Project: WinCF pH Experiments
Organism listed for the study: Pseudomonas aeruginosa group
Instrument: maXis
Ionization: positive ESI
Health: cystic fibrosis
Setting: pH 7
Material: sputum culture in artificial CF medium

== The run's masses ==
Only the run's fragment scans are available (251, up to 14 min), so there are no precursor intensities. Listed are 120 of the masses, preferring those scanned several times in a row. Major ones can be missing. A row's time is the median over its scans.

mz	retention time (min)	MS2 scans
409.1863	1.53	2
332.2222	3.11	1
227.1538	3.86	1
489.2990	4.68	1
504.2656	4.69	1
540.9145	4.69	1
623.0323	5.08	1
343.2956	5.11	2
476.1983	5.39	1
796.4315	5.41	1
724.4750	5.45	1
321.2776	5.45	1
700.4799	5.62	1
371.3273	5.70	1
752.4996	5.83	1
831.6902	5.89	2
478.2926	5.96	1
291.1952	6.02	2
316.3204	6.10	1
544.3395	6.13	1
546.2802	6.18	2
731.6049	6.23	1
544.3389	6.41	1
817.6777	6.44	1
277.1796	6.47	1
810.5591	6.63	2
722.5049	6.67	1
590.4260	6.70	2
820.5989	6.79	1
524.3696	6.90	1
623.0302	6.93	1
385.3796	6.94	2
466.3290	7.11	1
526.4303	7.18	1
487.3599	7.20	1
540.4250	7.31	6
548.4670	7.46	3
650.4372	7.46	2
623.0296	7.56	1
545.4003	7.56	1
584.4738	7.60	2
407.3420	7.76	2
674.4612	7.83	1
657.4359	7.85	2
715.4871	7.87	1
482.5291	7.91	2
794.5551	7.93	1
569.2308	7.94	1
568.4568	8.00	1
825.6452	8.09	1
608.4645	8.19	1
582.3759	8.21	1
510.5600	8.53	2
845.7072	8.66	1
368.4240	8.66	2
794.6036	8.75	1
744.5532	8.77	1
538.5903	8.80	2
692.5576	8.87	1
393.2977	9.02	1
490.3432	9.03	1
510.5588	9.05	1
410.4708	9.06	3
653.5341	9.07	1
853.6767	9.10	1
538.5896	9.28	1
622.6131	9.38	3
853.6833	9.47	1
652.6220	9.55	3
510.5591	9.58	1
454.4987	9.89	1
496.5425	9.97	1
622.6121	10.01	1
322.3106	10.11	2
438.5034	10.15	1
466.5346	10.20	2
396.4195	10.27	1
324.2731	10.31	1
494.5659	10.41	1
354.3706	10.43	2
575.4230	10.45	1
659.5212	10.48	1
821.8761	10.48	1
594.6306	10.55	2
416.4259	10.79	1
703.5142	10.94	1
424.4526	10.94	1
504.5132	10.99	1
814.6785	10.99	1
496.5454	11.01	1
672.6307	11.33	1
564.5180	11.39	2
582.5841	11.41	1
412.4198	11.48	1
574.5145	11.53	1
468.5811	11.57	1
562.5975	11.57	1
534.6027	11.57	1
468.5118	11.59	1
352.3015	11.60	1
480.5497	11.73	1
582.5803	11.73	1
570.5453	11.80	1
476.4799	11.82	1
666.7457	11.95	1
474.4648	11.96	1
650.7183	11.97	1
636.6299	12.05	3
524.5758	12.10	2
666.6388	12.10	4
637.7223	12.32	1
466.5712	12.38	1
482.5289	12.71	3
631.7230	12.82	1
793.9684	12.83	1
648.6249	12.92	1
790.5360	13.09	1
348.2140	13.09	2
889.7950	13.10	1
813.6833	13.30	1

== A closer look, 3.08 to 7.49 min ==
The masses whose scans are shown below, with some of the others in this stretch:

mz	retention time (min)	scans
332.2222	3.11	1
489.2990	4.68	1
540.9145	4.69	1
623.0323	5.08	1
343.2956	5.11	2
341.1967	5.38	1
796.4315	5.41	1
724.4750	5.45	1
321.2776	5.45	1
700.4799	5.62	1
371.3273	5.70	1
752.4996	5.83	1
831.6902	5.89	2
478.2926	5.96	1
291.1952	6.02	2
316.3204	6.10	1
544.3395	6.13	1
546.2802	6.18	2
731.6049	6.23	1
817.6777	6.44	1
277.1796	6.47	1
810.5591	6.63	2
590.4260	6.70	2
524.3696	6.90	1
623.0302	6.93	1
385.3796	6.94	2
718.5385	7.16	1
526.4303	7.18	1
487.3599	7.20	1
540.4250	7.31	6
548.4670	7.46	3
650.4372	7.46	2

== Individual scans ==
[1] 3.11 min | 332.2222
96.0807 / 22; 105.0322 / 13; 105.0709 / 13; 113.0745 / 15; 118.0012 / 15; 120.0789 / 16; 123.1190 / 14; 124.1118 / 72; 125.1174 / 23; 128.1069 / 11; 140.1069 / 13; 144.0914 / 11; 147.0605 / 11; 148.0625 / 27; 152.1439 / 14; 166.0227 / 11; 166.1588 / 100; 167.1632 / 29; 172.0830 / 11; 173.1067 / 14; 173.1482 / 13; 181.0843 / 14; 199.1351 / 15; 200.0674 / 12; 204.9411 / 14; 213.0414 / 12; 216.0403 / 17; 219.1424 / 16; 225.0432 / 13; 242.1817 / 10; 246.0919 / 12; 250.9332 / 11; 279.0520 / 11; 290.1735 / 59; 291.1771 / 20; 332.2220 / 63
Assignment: Composition C20H30NO3+; not identified further.

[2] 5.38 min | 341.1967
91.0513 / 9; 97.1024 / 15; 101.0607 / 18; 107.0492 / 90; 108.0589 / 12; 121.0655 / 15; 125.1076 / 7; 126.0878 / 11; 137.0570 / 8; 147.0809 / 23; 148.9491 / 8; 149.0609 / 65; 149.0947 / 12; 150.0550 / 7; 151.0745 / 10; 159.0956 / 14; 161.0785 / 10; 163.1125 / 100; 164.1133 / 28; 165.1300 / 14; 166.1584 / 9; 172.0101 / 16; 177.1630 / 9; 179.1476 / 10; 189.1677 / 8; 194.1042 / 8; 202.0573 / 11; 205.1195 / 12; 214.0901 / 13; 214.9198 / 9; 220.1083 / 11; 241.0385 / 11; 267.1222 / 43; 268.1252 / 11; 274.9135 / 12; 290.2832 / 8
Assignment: By mass alone: 166.1584 C11H20N+, 163.1125 C11H15O+, 125.1076 C7H13N2+, 121.0655 C8H9O+.

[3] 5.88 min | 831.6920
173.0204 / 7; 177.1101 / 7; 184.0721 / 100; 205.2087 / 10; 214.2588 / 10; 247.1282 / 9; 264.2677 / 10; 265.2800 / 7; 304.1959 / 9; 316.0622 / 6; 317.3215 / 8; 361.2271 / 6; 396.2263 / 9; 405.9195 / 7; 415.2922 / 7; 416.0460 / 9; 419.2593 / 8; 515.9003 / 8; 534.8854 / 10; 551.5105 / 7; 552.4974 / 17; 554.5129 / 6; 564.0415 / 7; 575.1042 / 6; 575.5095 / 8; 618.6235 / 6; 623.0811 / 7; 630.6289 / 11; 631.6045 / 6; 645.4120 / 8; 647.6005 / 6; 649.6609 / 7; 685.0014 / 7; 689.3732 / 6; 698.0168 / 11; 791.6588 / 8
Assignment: A weak lead: SM 42:0;O4, C47H97N2O8P, [M+H-H2O]+. This scan alone may not settle the call.
Peak assignments: 173.0204 = C3H10O6P+; 184.0721 = C5H15NO4P+; 264.2677 = C18H34N+; 317.3215 = C23H41+; 551.5105 = C34H67N2O3+; 552.4974 = C34H66NO4+; 554.5129 = C34H68NO4+; 649.6609 = C42H85N2O2+ (C5H11O5P lost); 791.6588 = C44H92N2O7P+ (C3H4 lost)

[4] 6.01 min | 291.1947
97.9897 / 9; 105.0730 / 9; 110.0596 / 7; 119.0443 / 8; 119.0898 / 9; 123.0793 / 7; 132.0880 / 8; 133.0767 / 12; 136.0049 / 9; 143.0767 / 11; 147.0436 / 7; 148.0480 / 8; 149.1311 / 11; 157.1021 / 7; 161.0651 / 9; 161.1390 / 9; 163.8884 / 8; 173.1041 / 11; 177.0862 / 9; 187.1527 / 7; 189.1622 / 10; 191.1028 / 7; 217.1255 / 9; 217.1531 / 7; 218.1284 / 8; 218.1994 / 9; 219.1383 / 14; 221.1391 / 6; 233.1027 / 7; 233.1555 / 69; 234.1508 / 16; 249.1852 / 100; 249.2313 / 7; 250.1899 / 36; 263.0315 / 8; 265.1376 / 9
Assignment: Composition C18H27O3+; not identified further. This scan alone may not settle the call.

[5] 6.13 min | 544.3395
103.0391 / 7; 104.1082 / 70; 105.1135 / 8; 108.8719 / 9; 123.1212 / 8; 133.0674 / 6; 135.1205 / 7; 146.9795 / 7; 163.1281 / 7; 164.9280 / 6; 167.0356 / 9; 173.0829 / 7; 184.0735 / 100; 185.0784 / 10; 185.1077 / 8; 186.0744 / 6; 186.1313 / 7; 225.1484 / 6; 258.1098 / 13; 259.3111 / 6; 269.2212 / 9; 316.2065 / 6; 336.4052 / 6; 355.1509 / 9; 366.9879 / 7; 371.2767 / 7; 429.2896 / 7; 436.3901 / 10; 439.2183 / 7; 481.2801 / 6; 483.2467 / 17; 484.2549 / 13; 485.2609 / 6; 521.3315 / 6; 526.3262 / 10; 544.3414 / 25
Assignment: C28H51NO7P+; most likely C28H50NO7P as [M+H]+. No structure assigned. Class: Glycerophospholipids.
Peak assignments: 103.0391 = C4H7O3+; 184.0735 = C5H15NO4P+; 225.1484 = C13H21O3+; 258.1098 = C8H21NO6P+; 484.2549 = C25H41O7P+•; 526.3262 = C28H49NO6P+ (H2O lost); 544.3414 = precursor

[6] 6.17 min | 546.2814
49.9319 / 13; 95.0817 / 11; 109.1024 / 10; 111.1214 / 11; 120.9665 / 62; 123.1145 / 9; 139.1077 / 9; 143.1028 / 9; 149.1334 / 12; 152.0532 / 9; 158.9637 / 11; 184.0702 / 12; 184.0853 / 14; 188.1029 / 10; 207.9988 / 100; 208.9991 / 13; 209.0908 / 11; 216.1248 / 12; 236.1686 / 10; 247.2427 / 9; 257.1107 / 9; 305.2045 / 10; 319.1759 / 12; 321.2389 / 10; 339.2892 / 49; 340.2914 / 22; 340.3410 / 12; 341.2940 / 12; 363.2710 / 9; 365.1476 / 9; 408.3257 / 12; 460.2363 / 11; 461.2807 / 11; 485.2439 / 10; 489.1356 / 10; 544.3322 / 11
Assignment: Probably LPS 18:1, C24H46NO9P, as [M+Na]+.
Peak assignments: 207.9988 = C3H8NNaO6P+; 208.9991 = C9H6O4P+; 247.2427 = C18H31+; 321.2389 = C18H34NaO3+; 339.2892 = C21H39O3+

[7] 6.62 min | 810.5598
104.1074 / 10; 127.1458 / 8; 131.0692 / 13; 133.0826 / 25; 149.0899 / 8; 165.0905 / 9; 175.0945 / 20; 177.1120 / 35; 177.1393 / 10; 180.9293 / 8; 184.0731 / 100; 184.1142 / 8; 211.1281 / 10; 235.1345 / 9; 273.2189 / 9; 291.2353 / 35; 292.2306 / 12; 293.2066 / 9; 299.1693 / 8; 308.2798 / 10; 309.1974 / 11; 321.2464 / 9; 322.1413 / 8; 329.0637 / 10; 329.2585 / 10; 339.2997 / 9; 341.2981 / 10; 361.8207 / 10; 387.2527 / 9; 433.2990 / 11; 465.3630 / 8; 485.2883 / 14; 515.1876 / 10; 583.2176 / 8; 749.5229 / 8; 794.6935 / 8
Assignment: Ion formula probably C45H81NO9P+.
Peak assignments: 104.1074 = C5H14NO+; 131.0692 = C6H11O3+; 165.0905 = C10H13O2+; 184.0731 = C5H15NO4P+; 485.2883 = C22H46O9P+

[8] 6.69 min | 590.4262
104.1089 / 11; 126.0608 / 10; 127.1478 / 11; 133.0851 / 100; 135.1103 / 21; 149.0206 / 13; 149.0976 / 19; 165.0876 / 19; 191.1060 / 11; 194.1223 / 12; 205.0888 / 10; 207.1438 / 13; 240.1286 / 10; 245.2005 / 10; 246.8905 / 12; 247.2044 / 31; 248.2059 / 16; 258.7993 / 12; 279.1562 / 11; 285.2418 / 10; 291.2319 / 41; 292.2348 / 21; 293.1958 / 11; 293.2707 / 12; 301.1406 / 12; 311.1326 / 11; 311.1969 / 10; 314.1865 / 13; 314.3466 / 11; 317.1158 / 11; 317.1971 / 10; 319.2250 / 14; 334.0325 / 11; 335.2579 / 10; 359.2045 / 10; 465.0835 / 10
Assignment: [M+NH4]+ of C31H56O9; best candidate, uncertain: CCCCCCCCCc1ccc(OCCOCCOCCOCCOCCOCCOCCOCCO)cc1.
Ranked candidates for C31H56O9 [M+NH4]+: 51% CCCCCCCCCc1ccc(OCCOCCOCCOCCOCCOCCOCCOCCO)cc1; 4% CC(C)CCCCCCc1cccc(OCCOCCOCCOCCOCCOCCOCCOCCO)c1; 3% CCCCCCC(C)(C)c1ccc(OCCOCCOCCOCCOCCOCCOCCOCCO)cc1; 3% CCCCCCCCCc1ccccc1OCCOCCOCCOCCOCCOCCOCCOCCO; 39% other
Peak assignments: 127.1478 = C9H19+; 191.1060 = C12H15O2+; 205.0888 = C15H11N+•; 247.2044 = C17H27O+; 285.2418 = C17H33O3+; 291.2319 = C19H31O2+; 293.1958 = C14H29O6+; 311.1326 = C12H23O9+; 314.1865 = C20H26O3+•; 317.1971 = C16H29O6+; 319.2250 = C20H31O3+; 359.2045 = C18H31O7+

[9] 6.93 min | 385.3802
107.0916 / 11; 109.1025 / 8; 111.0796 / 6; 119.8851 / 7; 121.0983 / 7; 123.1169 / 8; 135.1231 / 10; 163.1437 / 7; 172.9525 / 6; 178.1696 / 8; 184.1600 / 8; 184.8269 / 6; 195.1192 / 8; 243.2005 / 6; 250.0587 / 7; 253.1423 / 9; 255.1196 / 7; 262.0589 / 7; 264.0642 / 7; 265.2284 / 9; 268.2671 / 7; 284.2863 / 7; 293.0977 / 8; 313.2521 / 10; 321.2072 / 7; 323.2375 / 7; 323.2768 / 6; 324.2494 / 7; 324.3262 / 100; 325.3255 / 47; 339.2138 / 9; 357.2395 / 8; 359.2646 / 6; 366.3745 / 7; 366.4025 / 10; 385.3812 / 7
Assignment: By mass alone: 163.1437 C7H19N2O2+, 123.1169 C9H15+.

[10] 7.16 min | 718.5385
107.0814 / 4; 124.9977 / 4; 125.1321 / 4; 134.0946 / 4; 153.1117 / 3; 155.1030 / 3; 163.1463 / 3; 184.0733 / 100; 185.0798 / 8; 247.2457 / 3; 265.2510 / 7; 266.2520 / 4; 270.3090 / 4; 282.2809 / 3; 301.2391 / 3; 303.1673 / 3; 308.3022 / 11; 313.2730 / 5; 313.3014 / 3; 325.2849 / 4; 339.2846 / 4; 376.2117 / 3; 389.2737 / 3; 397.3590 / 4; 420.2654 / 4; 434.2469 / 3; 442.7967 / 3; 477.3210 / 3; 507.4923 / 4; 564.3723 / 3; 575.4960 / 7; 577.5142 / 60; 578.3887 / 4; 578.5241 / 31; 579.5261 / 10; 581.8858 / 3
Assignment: Composition C39H77NO8P+; not identified further.
Peak assignments: 184.0733 = C5H15NO4P+; 185.0798 = C9H13O4+; 265.2510 = C18H33O+; 313.2730 = C19H37O3+; 507.4923 = C37H63+; 578.5241 = C33H73NO4P+ (C6H4O4 lost)

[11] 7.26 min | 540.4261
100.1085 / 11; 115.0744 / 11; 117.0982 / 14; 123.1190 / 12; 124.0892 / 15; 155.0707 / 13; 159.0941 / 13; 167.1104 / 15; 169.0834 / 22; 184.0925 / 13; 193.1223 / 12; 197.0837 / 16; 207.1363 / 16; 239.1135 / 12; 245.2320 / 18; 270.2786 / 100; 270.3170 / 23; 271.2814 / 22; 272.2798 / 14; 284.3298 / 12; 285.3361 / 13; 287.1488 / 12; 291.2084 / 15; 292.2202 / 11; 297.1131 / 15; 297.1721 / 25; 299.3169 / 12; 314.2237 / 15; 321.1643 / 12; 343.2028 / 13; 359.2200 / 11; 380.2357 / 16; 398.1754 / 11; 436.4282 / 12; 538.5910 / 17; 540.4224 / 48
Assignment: Ion formula probably C31H58NO6+. This scan alone may not settle the call.

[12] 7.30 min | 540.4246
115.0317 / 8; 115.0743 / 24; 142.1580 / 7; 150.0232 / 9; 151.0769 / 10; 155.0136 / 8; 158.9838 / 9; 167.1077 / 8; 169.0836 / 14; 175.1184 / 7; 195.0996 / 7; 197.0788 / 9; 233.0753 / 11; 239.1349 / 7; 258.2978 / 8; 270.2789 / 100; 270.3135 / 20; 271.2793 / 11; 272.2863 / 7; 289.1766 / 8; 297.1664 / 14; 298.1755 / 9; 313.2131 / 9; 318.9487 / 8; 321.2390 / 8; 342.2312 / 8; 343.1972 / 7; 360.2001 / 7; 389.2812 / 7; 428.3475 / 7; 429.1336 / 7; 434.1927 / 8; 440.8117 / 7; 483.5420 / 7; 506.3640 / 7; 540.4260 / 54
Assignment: Ion formula probably C31H58NO6+. This scan alone may not settle the call.
Peak assignments: 115.0743 = C6H11O2+; 142.1580 = C9H20N+; 270.2789 = C17H36NO+; 270.3135 = C18H40N+; 540.4260 = precursor

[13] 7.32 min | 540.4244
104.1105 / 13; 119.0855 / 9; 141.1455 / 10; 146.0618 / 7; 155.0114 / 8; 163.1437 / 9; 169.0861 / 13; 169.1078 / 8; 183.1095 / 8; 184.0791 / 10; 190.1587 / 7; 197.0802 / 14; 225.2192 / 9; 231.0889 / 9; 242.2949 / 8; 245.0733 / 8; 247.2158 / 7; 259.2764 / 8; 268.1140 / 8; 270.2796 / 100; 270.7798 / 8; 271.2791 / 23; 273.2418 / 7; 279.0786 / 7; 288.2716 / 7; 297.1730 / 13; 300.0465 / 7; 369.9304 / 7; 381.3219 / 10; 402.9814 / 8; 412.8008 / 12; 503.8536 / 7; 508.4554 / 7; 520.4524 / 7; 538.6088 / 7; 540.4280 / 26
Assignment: Ion formula probably C31H58NO6+. This scan alone may not settle the call.
Peak assignments: 119.0855 = C9H11+; 169.0861 = C9H13O3+; 190.1587 = C13H20N+; 197.0802 = C10H13O4+; 270.2796 = C17H36NO+; 273.2418 = C16H33O3+; 540.4280 = precursor

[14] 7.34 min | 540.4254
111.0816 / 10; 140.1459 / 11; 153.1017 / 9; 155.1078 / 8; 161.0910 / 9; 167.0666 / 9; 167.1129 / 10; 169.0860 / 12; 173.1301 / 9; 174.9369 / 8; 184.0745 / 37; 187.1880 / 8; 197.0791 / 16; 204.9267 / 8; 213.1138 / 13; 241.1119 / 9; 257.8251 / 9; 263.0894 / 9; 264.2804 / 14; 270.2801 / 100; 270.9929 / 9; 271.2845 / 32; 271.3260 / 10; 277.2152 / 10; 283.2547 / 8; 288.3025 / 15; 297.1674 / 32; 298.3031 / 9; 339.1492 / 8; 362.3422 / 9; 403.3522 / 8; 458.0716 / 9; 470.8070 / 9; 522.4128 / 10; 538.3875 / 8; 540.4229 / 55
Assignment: Neutral losses: H2O to 522.4128. By mass alone: 161.0910 C6H13N2O3+.

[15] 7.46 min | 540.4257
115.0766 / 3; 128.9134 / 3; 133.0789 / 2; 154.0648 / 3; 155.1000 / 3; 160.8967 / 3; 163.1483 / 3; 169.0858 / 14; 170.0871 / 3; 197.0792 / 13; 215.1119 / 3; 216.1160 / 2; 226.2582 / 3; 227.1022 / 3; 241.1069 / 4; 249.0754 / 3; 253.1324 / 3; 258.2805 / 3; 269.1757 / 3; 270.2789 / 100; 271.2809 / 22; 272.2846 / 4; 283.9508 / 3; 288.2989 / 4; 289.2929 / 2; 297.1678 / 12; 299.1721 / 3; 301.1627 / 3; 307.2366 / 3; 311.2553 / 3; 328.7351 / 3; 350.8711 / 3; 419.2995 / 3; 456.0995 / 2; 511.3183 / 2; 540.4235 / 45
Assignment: Ion formula probably C31H58NO6+. This scan alone may not settle the call.
Peak assignments: 169.0858 = C9H13O3+; 270.2789 = C17H36NO+; 297.1678 = C16H25O5+; 540.4235 = precursor

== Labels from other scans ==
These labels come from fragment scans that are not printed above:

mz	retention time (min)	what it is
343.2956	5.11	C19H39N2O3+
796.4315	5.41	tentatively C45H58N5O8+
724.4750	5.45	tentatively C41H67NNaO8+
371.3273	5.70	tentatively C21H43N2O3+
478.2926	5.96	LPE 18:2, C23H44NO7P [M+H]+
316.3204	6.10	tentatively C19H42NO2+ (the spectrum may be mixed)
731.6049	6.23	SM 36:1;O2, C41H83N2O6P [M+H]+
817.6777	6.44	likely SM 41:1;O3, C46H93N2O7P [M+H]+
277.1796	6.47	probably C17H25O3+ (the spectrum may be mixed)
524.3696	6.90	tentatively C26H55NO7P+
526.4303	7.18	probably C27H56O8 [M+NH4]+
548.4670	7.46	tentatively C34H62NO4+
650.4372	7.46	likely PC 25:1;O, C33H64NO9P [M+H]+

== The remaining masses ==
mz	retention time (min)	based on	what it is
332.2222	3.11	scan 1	probably C20H30NO3+
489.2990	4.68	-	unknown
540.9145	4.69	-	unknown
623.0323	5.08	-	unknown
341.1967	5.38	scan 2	unknown
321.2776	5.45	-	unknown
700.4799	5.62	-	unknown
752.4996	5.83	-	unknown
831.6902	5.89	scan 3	tentatively SM 42:0;O4, C47H97N2O8P [M+H-H2O]+
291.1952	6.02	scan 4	probably C18H27O3+
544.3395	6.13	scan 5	probably C28H50NO7P [M+H]+
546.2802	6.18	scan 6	likely LPS 18:1, C24H46NO9P [M+Na]+
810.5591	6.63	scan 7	tentatively C45H81NO9P+
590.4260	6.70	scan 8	tentatively CCCCCCCCCc1ccc(OCCOCCOCCOCCOCCOCCOCCOCCO)cc1, C31H56O9 [M+NH4]+, usually a lab contaminant
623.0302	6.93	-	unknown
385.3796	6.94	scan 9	unknown
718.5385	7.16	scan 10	C39H77NO8P+
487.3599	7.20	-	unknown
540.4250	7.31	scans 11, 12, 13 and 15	tentatively C31H58NO6+